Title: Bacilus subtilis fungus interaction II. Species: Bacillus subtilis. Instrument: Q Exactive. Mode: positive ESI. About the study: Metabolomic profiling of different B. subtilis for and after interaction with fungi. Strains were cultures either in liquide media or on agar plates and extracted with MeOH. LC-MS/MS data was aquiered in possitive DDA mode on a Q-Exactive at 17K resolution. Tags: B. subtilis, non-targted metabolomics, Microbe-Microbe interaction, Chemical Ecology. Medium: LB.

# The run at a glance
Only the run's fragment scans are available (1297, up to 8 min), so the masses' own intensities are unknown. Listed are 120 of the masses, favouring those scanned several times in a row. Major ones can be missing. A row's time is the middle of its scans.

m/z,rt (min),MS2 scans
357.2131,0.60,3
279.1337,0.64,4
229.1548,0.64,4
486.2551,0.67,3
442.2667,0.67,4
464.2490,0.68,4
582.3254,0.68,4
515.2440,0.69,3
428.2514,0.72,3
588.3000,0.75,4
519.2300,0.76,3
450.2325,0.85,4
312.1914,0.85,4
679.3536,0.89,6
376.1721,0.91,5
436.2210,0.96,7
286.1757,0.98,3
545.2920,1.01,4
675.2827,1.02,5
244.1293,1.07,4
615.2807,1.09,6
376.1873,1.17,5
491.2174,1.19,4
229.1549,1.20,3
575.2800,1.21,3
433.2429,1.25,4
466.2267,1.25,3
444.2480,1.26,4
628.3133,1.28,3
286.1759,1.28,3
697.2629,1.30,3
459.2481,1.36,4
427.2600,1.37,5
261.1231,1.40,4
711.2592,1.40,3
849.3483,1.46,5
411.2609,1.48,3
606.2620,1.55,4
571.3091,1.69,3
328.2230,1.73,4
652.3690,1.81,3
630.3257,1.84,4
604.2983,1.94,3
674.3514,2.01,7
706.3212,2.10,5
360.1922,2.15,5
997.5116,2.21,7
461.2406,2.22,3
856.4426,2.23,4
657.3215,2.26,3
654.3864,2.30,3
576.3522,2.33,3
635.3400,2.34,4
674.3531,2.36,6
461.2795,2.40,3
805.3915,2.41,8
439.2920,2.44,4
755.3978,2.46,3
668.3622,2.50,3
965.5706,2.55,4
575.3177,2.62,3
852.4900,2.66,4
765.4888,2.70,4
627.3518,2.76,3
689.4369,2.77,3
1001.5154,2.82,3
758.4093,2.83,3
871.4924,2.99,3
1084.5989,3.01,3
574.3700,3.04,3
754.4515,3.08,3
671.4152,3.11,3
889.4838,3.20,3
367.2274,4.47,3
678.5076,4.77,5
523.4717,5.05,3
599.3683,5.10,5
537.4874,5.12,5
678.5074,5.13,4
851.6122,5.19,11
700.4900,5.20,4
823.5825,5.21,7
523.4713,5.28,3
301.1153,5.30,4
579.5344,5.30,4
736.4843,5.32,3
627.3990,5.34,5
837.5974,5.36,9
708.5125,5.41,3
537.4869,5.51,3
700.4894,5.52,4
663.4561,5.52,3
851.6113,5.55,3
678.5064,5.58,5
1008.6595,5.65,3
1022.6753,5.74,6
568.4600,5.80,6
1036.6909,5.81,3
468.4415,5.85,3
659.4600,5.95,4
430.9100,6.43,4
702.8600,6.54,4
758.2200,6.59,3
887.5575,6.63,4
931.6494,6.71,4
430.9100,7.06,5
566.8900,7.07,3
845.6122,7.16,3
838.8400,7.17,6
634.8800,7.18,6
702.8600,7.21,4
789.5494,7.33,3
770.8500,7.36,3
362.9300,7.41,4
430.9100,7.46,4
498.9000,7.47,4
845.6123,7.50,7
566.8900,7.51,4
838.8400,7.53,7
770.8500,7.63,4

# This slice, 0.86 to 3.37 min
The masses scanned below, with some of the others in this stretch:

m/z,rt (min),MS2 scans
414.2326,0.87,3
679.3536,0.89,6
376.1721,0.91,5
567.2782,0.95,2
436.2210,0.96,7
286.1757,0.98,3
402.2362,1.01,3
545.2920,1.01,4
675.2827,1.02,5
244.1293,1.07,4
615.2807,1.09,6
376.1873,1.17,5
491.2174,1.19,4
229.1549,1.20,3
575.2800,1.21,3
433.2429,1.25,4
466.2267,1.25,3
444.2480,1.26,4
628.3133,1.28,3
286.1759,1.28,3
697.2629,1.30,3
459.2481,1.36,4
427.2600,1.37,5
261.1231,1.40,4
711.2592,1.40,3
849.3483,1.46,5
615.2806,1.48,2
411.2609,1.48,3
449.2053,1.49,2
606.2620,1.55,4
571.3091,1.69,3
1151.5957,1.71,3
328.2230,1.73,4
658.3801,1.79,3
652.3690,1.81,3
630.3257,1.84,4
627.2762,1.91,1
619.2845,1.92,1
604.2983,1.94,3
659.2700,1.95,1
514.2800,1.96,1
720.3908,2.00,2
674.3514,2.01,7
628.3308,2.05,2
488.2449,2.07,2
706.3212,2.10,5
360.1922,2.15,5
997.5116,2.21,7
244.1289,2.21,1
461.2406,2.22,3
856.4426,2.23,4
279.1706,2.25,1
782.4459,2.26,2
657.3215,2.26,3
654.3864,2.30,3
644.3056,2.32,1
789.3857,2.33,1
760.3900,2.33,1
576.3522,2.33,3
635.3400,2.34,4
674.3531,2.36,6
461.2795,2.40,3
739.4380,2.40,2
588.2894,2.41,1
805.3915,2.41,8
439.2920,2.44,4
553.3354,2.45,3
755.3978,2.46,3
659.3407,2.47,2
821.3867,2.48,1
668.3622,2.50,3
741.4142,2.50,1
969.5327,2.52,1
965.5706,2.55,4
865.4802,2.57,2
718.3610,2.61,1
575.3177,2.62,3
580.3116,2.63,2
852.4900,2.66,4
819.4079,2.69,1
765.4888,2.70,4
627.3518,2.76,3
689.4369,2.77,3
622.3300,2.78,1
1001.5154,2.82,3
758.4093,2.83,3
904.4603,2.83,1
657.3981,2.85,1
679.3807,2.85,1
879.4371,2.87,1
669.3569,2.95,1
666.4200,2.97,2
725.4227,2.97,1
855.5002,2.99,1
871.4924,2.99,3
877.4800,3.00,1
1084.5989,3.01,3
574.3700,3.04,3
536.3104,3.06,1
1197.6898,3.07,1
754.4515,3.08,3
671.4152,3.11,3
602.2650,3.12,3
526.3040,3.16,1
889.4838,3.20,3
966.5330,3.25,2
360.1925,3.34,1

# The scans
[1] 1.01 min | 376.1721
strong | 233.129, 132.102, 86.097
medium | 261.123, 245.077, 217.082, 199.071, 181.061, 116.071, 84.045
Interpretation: Ion C15H26N3O8+, likely [M+H]+ of C15H25N3O8; structure open. Estimated probability 0.90.
Peaks:
- 84.045 C4H6NO+
- 86.097 C5H12N+
- 116.071 C5H10NO2+
- 132.102 C6H14NO2+
- 181.061 C8H9N2O3+ (loss of C7H17NO5)
- 199.071 C8H11N2O4+ (loss of C7H15NO4)
- 217.082 C8H13N2O5+ (loss of C7H13NO3)
- 233.129 C13H17N2O2+
- 245.077 C9H13N2O6+ (loss of C6H13NO2)
- 261.123 C14H17N2O3+

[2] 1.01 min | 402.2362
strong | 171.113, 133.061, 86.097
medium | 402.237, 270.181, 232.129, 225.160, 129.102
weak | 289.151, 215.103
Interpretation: Ion C17H32N5O6+, likely [M+H]+ of C17H31N5O6; structure open. Estimated probability 0.98.
Peaks:
- 86.097 C5H12N+
- 129.102 C6H13N2O+
- 133.061 C4H9N2O3+
- 171.113 C8H15N2O2+
- 215.103 C9H15N2O4+ (loss of C8H17N3O2)
- 225.160 C12H21N2O2+ (loss of C5H11N3O4)
- 232.129 C9H18N3O4+ (loss of C8H14N2O2)
- 270.181 C13H24N3O3+ (loss of C4H8N2O3)
- 289.151 C11H21N4O5+ (loss of C6H11NO)
- 402.237 precursor
Ranked candidates for C17H31N5O6 [M+H]+:
- CCC(C)C(N)C(=O)NCC(=O)NC(C(=O)NC(CC(N)=O)C(=O)O)C(C)C (in silico) (0.07)
- CC(C)CC(N)C(=O)NCC(=O)NC(C(=O)NC(CC(N)=O)C(=O)O)C(C)C (in silico) (0.05)
- none of these (0.88)

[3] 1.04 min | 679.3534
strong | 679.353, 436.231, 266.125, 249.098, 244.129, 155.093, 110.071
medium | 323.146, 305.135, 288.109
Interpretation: Ion C29H47N10O9+, likely [M+H]+ of C29H46N10O9; structure open. Estimated probability 1.00.
Peaks:
- 110.071 C5H8N3+
- 155.093 C6H11N4O+
- 244.129 C10H18N3O4+
- 679.353 precursor
Ranked candidates for C29H46N10O9 [M+H]+:
- CC(C)CC(NC(=O)CNC(=O)C(CCC(N)=O)NC(=O)C(N)Cc1cnc[nH]1)C(=O)N1CCCC1C(=O)NC(CCC(N)=O)C(=O)O (0.42)
- CCC(C)C(NC(=O)CNC(=O)C(CCC(N)=O)NC(=O)C(N)Cc1cnc[nH]1)C(=O)N1CCCC1C(=O)NC(CCC(N)=O)C(=O)O (in silico) (0.05)
- none of these (0.53)

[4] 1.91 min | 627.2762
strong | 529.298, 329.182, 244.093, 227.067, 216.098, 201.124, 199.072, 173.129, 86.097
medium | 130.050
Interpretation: Best ion formula, uncertain: C23H44N6O12P+. A better scan would help confirm this. Estimated probability 0.72.
Peaks:
- 86.097 C5H12N+
- 130.050 C5H8NO3+
- 173.129 C8H17N2O2+
- 199.072 C8H11N2O4+
- 201.124 C9H17N2O3+
- 216.098 C8H14N3O4+
- 227.067 C9H11N2O5+
- 244.093 C9H14N3O5+
- 529.298 C23H41N6O8+ (loss of H3PO4)

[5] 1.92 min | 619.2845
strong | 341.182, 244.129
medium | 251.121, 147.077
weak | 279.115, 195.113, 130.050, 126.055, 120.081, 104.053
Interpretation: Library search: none. No formula scored well. Fragments with one fitting formula: 147.077 C5H11N2O3+, 130.050 C5H8NO3+, 126.055 C6H8NO2+, 120.081 C8H10N+.

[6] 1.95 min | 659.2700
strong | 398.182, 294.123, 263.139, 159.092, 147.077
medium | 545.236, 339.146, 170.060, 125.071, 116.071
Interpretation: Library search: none. No formula scored well. Fragments with one fitting formula: 159.092 C10H11N2+, 147.077 C5H11N2O3+, 125.071 C6H9N2O+, 116.071 C5H10NO2+.

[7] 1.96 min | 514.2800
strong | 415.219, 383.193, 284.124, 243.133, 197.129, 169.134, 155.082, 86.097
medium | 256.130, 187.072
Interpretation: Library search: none. No formula scored well. Fragments with one fitting formula: 169.134 C9H17N2O+, 155.082 C7H11N2O2+, 86.097 C5H12N+.

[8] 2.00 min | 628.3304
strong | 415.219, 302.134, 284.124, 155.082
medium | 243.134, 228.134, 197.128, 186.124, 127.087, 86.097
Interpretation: Ion C27H46N7O10+, likely [M+H]+ of C27H45N7O10; structure open. Estimated probability 0.88.
Peaks:
- 86.097 C5H12N+
- 127.087 C6H11N2O+
- 155.082 C7H11N2O2+
- 186.124 C8H16N3O2+
- 197.128 C10H17N2O2+
- 228.134 C10H18N3O3+
- 243.134 C11H19N2O4+
- 284.124 C12H18N3O5+
- 302.134 C12H20N3O6+
- 415.219 C18H31N4O7+

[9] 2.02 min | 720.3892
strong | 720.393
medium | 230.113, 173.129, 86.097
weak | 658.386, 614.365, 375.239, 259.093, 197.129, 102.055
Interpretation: Ion C32H55N7NaO10+, likely [M+Na]+ of C32H55N7O10; structure open. A better scan would help confirm this. Estimated probability 0.87.
Peaks:
- 86.097 C5H12N+
- 102.055 C4H8NO2+
- 173.129 C8H17N2O2+
- 197.129 C10H17N2O2+
- 720.393 precursor

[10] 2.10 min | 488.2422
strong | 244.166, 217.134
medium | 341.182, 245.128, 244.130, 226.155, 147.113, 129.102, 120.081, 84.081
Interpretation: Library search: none. Tentative formulas, best first: C22H38N3O7S+ 0.30. Fragments with one fitting formula: 147.113 C6H15N2O2+, 129.102 C6H13N2O+, 120.081 C8H10N+, 84.081 C5H10N+.

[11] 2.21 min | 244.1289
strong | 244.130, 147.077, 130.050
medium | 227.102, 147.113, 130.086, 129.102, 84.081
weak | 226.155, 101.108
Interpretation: Likely Pro-Gln, NC(=O)CCC(NC(=O)C1CCCN1)C(=O)O or a close isomer (C10H17N3O4, [M+H]+). Estimated probability 0.88.
Peaks:
- 84.081 C5H10N+ (loss of C5H8N2O4)
- 101.108 C5H13N2+ (loss of C5H5NO4)
- 129.102 C6H13N2O+ (loss of C4H5NO3)
- 130.050 C5H8NO3+ (loss of C5H10N2O)
- 130.086 C6H12NO2+ (loss of C4H6N2O2)
- 147.077 C5H11N2O3+ (loss of C5H7NO)
- 147.113 C6H15N2O2+ (loss of C4H3NO2)
- 227.102 C10H15N2O4+ (loss of NH3)
- 244.130 precursor
Ranked candidates for C10H17N3O4 [M+H]+:
- Pro-Gln, NC(=O)CCC(NC(=O)C1CCCN1)C(=O)O (0.41)
- none of these (0.59)

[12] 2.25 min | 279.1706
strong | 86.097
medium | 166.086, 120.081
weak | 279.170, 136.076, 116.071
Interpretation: Tentatively H-Leu-Phe-OH, CC(C)CC(N)C(=O)NC(Cc1ccccc1)C(=O)O or a related isomer (C15H22N2O3, [M+H]+). Estimated probability 0.52.
Peaks:
- 86.097 C5H12N+ (loss of C10H11NO3)
- 116.071 C5H10NO2+ (loss of C10H13NO)
- 120.081 C8H10N+ (loss of C7H13NO3)
- 136.076 C8H10NO+ (loss of C7H13NO2)
- 166.086 C9H12NO2+ (loss of C6H11NO)
- 279.170 precursor

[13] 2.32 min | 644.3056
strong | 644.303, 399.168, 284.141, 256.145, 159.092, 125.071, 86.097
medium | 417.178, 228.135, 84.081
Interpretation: Ion C30H42N7O9+, likely [M+H]+ of C30H41N7O9; structure open. Estimated probability 0.84. Class: Polypeptides. A better scan would help confirm this.
Peaks:
- 84.081 C5H10N+
- 86.097 C5H12N+
- 125.071 C6H9N2O+
- 159.092 C10H11N2+
- 228.135 C10H18N3O3+
- 256.145 C15H18N3O+
- 399.168 C20H23N4O5+
- 417.178 C20H25N4O6+
- 644.303 precursor
Ranked candidates for C30H41N7O9 [M+H]+:
- CC(C)C(NC(=O)C(CCC(N)=O)NC(=O)C(CC(=O)O)NC(=O)C(Cc1c[nH]c2ccccc12)NC(=O)C1CCCN1)C(=O)O (in silico) (0.18)
- none of these (0.82)

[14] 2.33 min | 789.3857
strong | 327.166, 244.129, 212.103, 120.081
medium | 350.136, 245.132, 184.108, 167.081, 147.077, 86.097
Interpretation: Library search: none. No formula scored well. Fragments with one fitting formula: 120.081 C8H10N+, 86.097 C5H12N+.

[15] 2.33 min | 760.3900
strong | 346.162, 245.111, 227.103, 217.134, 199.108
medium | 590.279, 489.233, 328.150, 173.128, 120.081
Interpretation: Best ion formula, uncertain: C36H54N7O11+. A better scan would help confirm this. Estimated probability 0.71.
Peaks:
- 120.081 C8H10N+
- 173.128 C8H17N2O2+
- 199.108 C9H15N2O3+
- 217.134 C13H17N2O+
- 245.111 C8H15N5O4+•
- 328.150 C14H22N3O6+
- 590.279 C23H40N7O11+ (loss of C13H14)

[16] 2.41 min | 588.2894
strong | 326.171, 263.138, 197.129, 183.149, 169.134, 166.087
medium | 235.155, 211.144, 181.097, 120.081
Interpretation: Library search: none. No formula scored well. Fragments with one fitting formula: 169.134 C9H17N2O+, 120.081 C8H10N+.

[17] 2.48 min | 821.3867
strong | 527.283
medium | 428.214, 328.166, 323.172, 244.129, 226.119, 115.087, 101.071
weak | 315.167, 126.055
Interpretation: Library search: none. No formula scored well. Fragments with one fitting formula: 126.055 C6H8NO2+, 115.087 C5H11N2O+, 101.071 C4H9N2O+.

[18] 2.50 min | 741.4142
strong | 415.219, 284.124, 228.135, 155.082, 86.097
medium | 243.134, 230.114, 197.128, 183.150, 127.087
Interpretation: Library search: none. No formula scored well. Fragments with one fitting formula: 155.082 C7H11N2O2+, 127.087 C6H11N2O+, 86.097 C5H12N+.

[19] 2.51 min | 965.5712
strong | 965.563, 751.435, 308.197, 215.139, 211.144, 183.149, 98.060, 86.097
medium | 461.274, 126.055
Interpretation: Best ion formula, uncertain: C45H77N10O13+. Estimated probability 0.51.
Peaks:
- 86.097 C5H12N+
- 98.060 C5H8NO+
- 126.055 C6H8NO2+
- 183.149 C10H19N2O+
- 211.144 C11H19N2O2+
- 215.139 C10H19N2O3+
- 308.197 C16H26N3O3+
- 965.563 precursor

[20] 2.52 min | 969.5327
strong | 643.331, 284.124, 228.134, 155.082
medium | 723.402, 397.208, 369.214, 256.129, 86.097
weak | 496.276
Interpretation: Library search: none. No formula scored well. Fragments with one fitting formula: 155.082 C7H11N2O2+, 86.097 C5H12N+.

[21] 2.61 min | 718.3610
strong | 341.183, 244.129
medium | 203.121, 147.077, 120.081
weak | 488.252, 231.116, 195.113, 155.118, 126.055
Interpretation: Tentatively CSCCC(NC(=O)C(N)C(C)C)C(=O)NC(Cc1ccccc1)C(=O)N1CCCC1C(=O)N1CCCC1C(=O)NC(CCC(N)=O)C(=O)O or a related isomer (C34H51N7O8S, [M+H]+). Estimated probability 0.56.
Peaks:
- 120.081 C8H10N+
- 126.055 C6H8NO2+
- 147.077 C5H11N2O3+
- 155.118 C8H15N2O+
- 195.113 C10H15N2O2+
- 203.121 C9H19N2OS+
- 231.116 C10H19N2O2S+
- 244.129 C10H18N3O4+
- 341.183 C15H25N4O5+

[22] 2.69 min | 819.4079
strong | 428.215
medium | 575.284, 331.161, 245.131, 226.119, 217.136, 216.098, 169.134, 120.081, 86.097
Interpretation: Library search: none. No formula scored well. Fragments with one fitting formula: 169.134 C9H17N2O+, 120.081 C8H10N+, 86.097 C5H12N+.

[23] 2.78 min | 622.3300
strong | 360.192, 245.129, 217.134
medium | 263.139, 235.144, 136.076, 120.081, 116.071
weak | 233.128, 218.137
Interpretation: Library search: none. No formula scored well. Fragments with one fitting formula: 136.076 C8H10NO+, 120.081 C8H10N+, 116.071 C5H10NO2+.

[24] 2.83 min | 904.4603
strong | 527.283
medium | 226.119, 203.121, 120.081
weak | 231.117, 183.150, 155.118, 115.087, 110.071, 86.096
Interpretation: Ion C42H66N9O11S+, likely [M+H]+ of C42H65N9O11S; structure open. A better scan would help confirm this. Estimated probability 0.70.
Peaks:
- 86.096 C5H12N+
- 110.071 C5H8N3+
- 115.087 C5H11N2O+
- 120.081 C8H10N+
- 155.118 C8H15N2O+
- 183.150 C10H19N2O+
- 203.121 C9H19N2OS+

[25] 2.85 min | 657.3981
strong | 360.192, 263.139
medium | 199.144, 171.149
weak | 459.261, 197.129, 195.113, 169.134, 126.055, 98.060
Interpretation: Likely CC(C)C(N)C(=O)NC(C(=O)NC(C(=O)N1CCCC1C(=O)N1CCCC1C(=O)NC(Cc1ccccc1)C(=O)O)C(C)C)C(C)C or a close isomer (C34H52N6O7, [M+H]+). Estimated probability 0.72.
Peaks:
- 98.060 C5H8NO+
- 126.055 C6H8NO2+
- 169.134 C9H17N2O+
- 171.149 C9H19N2O+
- 197.129 C10H17N2O2+
- 199.144 C10H19N2O2+
- 263.139 C14H19N2O3+
- 360.192 C19H26N3O4+
- 459.261 C24H35N4O5+ (loss of C10H18N2O2)

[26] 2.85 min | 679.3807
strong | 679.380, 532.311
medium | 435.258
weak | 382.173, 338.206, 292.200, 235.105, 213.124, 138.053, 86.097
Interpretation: Comes out with scan 25, and together they fit one molecule, C34H52N6O7, as [M+H]+ there and [M+Na]+ here. Likely CC(C)C(N)C(=O)NC(C(=O)NC(C(=O)N1CCCC1C(=O)N1CCCC1C(=O)NC(Cc1ccccc1)C(=O)O)C(C)C)C(C)C or a close isomer (C34H52N6O7, [M+Na]+). Estimated probability 0.75.
Peaks:
- 86.097 C5H12N+
- 213.124 C10H17N2O3+
- 235.105 C10H16N2NaO3+
- 292.200 C14H27N3NaO2+
- 338.206 C15H29N3NaO4+
- 679.380 precursor

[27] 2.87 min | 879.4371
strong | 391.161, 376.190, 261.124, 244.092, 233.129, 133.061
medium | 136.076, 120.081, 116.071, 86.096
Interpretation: Best ion formula, uncertain: C42H59N10O11+. Estimated probability 0.77.
Peaks:
- 86.096 C5H12N+
- 116.071 C5H10NO2+
- 120.081 C8H10N+
- 133.061 C4H9N2O3+
- 136.076 C8H10NO+
- 233.129 C13H17N2O2+
- 244.092 C9H14N3O5+
- 261.124 C14H17N2O3+

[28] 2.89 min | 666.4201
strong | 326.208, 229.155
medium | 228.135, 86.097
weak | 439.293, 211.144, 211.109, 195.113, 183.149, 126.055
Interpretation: Ion C32H56N7O8+, likely [M+H]+ of C32H55N7O8; structure open. Estimated probability 0.73.
Peaks:
- 86.097 C5H12N+
- 126.055 C6H8NO2+
- 183.149 C10H19N2O+
- 211.144 C11H19N2O2+
- 228.135 C10H18N3O3+
- 229.155 C11H21N2O3+
- 439.293 C22H39N4O5+

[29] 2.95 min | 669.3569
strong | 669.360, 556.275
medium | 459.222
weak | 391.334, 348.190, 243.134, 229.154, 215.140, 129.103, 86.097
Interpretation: Best ion formula, uncertain: C32H50N6NaO8+. This ion alone may not settle the call. Estimated probability 0.70.
Peaks:
- 86.097 C5H12N+
- 129.103 C6H13N2O+
- 215.140 C10H19N2O3+
- 229.154 C11H21N2O3+
- 669.360 precursor

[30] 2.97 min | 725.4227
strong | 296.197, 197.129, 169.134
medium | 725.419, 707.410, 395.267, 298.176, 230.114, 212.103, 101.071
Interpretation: Ion C33H57N8O10+, likely [M+H]+ of C33H56N8O10; structure open. Estimated probability 0.82. Class: Carboxylic acids and derivatives.
Peaks:
- 101.071 C4H9N2O+
- 169.134 C9H17N2O+
- 197.129 C10H17N2O2+
- 212.103 C9H14N3O3+
- 296.197 C15H26N3O3+
- 298.176 C14H24N3O4+
- 707.410 C33H55N8O9+ (loss of H2O)
- 725.419 precursor

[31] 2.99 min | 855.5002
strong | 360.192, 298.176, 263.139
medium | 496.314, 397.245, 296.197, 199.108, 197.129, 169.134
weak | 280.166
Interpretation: Tentatively CC(C)C(NC(=O)C(NC(=O)C1CCCN1C(=O)C(N)C(C)O)C(C)C)C(=O)NC(C(=O)N1CCCC1C(=O)N1CCCC1C(=O)NC(Cc1ccccc1)C(=O)O)C(C)C or a related isomer (C43H66N8O10, [M+H]+). Estimated probability 0.64. Class: Polypeptides.
Peaks:
- 169.134 C9H17N2O+
- 197.129 C10H17N2O2+
- 199.108 C9H15N2O3+
- 263.139 C14H19N2O3+
- 280.166 C14H22N3O3+
- 296.197 C15H26N3O3+
- 298.176 C14H24N3O4+

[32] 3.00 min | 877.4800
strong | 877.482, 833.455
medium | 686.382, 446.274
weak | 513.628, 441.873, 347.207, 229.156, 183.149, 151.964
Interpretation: Appears at about the same time as scan 31, and together they fit one molecule, C43H66N8O10, as [M+H]+ there and [M+Na]+ here. Tentatively CC(C)C(NC(=O)C(NC(=O)C1CCCN1C(=O)C(N)C(C)O)C(C)C)C(=O)NC(C(=O)N1CCCC1C(=O)N1CCCC1C(=O)NC(Cc1ccccc1)C(=O)O)C(C)C or a related isomer (C43H66N8O10, [M+Na]+). Estimated probability 0.52.
Peaks:
- 183.149 C10H19N2O+
- 686.382 C40H52N3O7+
- 877.482 precursor
Ranked candidates for C43H66N8O10 [M+Na]+:
- CC(C)C(NC(=O)C(NC(=O)C1CCCN1C(=O)C(N)C(C)O)C(C)C)C(=O)NC(C(=O)N1CCCC1C(=O)N1CCCC1C(=O)NC(Cc1ccccc1)C(=O)O)C(C)C (0.29)
- none of these (0.71)

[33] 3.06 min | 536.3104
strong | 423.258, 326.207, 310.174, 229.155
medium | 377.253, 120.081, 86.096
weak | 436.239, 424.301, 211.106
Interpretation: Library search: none. No formula scored well. Fragments with one fitting formula: 120.081 C8H10N+, 86.096 C5H12N+.

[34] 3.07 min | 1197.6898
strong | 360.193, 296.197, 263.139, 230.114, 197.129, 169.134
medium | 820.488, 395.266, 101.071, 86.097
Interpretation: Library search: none. No formula scored well. Fragments with one fitting formula: 169.134 C9H17N2O+, 101.071 C4H9N2O+, 86.097 C5H12N+.

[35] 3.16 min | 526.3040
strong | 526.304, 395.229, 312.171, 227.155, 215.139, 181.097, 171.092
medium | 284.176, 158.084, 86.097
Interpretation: Best ion formula, uncertain: C28H40N5O5+. Estimated probability 0.66.
Peaks:
- 86.097 C5H12N+
- 158.084 C10H10N2+•
- 171.092 C11H11N2+
- 181.097 C9H13N2O2+
- 215.139 C10H19N2O3+
- 227.155 C15H19N2+
- 284.176 C17H22N3O+
- 312.171 C18H22N3O2+
- 395.229 C19H31N4O5+ (loss of C9H9N)
- 526.304 precursor
Ranked candidates for C28H39N5O5 [M+H]+:
- CC(C)CC1NC(C(=O)NCC(=O)N2CCCC2C(=O)NC(C(=O)O)C(C)C)Cc2c[nH]c3cccc1c23 (in silico) (0.11)
- none of these (0.89)

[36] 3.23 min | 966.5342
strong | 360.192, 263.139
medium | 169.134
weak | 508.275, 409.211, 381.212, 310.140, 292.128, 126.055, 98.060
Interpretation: Ion C48H72N9O12+, likely [M+H]+ of C48H71N9O12; structure open. Estimated probability 0.73.
Peaks:
- 126.055 C6H8NO2+
- 169.134 C9H17N2O+
- 263.139 C14H19N2O3+
- 310.140 C14H20N3O5+

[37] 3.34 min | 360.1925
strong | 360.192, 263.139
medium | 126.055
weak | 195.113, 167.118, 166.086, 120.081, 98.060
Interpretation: Tentatively Pro-Pro-Phe, O=C(O)C(Cc1ccccc1)NC(=O)C1CCCN1C(=O)C1CCCN1 or a related isomer (C19H25N3O4, [M+H]+). Estimated probability 0.52. Class: Polypeptides.
Peaks:
- 98.060 C5H8NO+
- 126.055 C6H8NO2+
- 195.113 C10H15N2O2+ (loss of C9H11NO2)
- 263.139 C14H19N2O3+ (loss of C5H7NO)
- 360.192 precursor
Ranked candidates for C19H25N3O4 [M+H]+:
- Pro-Pro-Phe, O=C(O)C(Cc1ccccc1)NC(=O)C1CCCN1C(=O)C1CCCN1 (0.33)
- Pro-Phe-Pro, O=C(NC(Cc1ccccc1)C(=O)N1CCCC1C(=O)O)C1CCCN1 (0.09)
- none of these (0.58)

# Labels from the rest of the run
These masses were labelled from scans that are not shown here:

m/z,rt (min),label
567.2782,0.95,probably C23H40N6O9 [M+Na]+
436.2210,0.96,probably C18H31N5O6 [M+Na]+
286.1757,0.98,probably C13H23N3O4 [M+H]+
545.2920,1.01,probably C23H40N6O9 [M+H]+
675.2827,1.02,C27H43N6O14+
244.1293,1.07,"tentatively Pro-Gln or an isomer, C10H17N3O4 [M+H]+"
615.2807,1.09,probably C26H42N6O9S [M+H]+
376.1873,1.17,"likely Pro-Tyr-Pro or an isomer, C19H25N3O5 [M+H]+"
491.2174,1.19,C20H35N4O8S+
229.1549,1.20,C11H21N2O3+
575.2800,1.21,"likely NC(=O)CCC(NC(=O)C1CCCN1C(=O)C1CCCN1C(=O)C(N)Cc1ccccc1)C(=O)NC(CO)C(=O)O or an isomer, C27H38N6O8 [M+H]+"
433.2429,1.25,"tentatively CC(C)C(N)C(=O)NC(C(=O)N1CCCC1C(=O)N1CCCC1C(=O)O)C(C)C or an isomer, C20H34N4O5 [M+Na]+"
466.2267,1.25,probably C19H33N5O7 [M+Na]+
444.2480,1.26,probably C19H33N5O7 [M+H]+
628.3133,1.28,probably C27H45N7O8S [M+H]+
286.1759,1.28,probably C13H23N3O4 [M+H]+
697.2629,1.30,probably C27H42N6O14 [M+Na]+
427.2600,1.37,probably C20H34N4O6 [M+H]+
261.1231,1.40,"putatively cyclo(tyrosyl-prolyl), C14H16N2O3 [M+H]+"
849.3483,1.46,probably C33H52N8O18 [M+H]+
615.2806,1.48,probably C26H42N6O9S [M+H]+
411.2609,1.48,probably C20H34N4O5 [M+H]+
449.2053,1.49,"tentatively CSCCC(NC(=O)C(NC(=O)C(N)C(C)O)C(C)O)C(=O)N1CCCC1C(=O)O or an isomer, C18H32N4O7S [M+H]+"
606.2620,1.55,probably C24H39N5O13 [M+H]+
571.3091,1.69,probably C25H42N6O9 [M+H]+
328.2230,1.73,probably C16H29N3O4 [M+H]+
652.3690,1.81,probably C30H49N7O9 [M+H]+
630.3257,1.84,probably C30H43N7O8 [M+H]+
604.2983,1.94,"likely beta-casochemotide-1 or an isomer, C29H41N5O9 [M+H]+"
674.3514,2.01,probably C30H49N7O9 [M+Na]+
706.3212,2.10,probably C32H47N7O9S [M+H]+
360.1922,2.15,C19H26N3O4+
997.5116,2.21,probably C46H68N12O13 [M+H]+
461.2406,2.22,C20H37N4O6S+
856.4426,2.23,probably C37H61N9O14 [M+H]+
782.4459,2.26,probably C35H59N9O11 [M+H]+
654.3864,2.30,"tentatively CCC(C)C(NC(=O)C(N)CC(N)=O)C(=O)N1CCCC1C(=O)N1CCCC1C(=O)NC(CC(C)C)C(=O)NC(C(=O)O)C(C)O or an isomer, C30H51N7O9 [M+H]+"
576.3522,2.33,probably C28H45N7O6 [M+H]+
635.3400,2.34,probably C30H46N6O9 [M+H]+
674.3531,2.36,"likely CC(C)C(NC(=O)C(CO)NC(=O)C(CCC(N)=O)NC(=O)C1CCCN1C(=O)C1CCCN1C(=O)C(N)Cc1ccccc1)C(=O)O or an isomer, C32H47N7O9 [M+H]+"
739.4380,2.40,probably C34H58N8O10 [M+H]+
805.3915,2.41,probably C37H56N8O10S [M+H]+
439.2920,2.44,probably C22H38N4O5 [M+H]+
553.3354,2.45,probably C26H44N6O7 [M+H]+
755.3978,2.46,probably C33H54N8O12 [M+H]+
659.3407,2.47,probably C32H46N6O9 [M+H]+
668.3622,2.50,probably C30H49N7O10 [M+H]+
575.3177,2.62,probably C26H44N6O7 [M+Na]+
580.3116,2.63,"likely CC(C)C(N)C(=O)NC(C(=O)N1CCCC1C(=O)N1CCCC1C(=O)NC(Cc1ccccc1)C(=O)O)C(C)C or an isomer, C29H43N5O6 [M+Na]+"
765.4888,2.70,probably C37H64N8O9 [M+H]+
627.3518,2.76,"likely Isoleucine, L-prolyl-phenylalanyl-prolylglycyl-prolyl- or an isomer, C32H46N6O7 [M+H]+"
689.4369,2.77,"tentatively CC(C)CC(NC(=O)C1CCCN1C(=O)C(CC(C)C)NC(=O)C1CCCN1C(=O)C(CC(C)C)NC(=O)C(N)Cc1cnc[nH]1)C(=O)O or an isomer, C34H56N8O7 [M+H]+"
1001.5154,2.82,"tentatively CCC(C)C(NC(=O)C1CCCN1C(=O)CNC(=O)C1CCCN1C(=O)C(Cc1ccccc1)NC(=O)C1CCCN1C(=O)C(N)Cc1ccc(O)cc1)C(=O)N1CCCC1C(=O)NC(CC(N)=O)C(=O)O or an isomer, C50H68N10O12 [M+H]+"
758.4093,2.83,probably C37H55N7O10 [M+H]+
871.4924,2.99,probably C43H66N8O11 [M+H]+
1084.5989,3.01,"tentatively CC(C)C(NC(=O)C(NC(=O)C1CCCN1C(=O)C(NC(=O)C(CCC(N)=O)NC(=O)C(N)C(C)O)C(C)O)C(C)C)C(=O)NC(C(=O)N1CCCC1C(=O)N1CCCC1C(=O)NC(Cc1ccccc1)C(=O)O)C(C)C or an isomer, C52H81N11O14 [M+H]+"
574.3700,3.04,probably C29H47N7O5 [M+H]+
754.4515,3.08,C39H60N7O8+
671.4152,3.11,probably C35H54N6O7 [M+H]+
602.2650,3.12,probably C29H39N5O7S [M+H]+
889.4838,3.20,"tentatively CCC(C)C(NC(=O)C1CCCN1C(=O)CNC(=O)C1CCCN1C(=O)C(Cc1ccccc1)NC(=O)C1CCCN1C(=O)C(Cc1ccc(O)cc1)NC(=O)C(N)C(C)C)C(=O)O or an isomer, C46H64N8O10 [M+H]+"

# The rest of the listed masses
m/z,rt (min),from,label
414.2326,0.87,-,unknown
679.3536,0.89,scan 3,probably C29H46N10O9 [M+H]+
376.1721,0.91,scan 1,probably C15H25N3O8 [M+H]+
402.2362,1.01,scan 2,probably C17H31N5O6 [M+H]+
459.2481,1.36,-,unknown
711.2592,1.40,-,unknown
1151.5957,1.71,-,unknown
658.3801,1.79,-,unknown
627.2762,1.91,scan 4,tentatively C23H44N6O12P+
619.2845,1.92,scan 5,unknown
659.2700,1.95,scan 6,unknown
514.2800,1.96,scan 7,unknown
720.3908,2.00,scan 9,probably C32H55N7O10 [M+Na]+
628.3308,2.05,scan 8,probably C27H45N7O10 [M+H]+
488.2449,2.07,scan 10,unknown
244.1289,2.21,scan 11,"likely Pro-Gln or an isomer, C10H17N3O4 [M+H]+"
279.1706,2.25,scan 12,"tentatively H-Leu-Phe-OH or an isomer, C15H22N2O3 [M+H]+"
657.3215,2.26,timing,probably [M+Na]+ of the molecule that gives 635.3400 (C30H46N6O9)
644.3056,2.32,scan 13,probably C30H41N7O9 [M+H]+
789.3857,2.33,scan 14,unknown
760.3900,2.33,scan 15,tentatively C36H54N7O11+
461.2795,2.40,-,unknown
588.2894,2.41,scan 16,unknown
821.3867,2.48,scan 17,unknown
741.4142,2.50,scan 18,unknown
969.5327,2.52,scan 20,unknown
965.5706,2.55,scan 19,tentatively C45H77N10O13+
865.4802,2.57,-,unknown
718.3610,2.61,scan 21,"tentatively CSCCC(NC(=O)C(N)C(C)C)C(=O)NC(Cc1ccccc1)C(=O)N1CCCC1C(=O)N1CCCC1C(=O)NC(CCC(N)=O)C(=O)O or an isomer, C34H51N7O8S [M+H]+"
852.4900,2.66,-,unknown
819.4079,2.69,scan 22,unknown
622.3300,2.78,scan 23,unknown
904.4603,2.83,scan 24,probably C42H65N9O11S [M+H]+
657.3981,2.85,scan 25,"likely CC(C)C(N)C(=O)NC(C(=O)NC(C(=O)N1CCCC1C(=O)N1CCCC1C(=O)NC(Cc1ccccc1)C(=O)O)C(C)C)C(C)C or an isomer, C34H52N6O7 [M+H]+"
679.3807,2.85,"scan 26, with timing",probably [M+Na]+ of the molecule that gives 657.3981 (C34H52N6O7)
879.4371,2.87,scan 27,tentatively C42H59N10O11+
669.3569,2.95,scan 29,tentatively C32H50N6NaO8+
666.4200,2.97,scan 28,probably C32H55N7O8 [M+H]+
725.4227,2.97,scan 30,probably C33H56N8O10 [M+H]+
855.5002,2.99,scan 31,"tentatively CC(C)C(NC(=O)C(NC(=O)C1CCCN1C(=O)C(N)C(C)O)C(C)C)C(=O)NC(C(=O)N1CCCC1C(=O)N1CCCC1C(=O)NC(Cc1ccccc1)C(=O)O)C(C)C or an isomer, C43H66N8O10 [M+H]+"
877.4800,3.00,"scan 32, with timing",probably [M+Na]+ of the molecule that gives 855.5002 (C43H66N8O10)
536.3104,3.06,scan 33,unknown
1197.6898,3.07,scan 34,unknown
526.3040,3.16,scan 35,tentatively C28H40N5O5+
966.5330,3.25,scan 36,probably C48H71N9O12 [M+H]+
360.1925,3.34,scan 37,"tentatively Pro-Pro-Phe or an isomer, C19H25N3O4 [M+H]+"

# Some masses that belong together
- At 2.34 min, 2 masses probably come from one molecule, C30H46N6O9: 635.3400 [M+H]+ and 657.3215 [M+Na]+.
- At 2.85 min, 2 masses probably come from one molecule, likely CC(C)C(N)C(=O)NC(C(=O)NC(C(=O)N1CCCC1C(=O)N1CCCC1C(=O)NC(Cc1ccccc1)C(=O)O)C(C)C)C(C)C or an isomer (C34H52N6O7): 657.3981 [M+H]+ and 679.3807 [M+Na]+.
- At 2.99 min, 2 masses probably come from one molecule, tentatively CC(C)C(NC(=O)C(NC(=O)C1CCCN1C(=O)C(N)C(C)O)C(C)C)C(=O)NC(C(=O)N1CCCC1C(=O)N1CCCC1C(=O)NC(Cc1ccccc1)C(=O)O)C(C)C or an isomer (C43H66N8O10): 855.5002 [M+H]+ and 877.4800 [M+Na]+.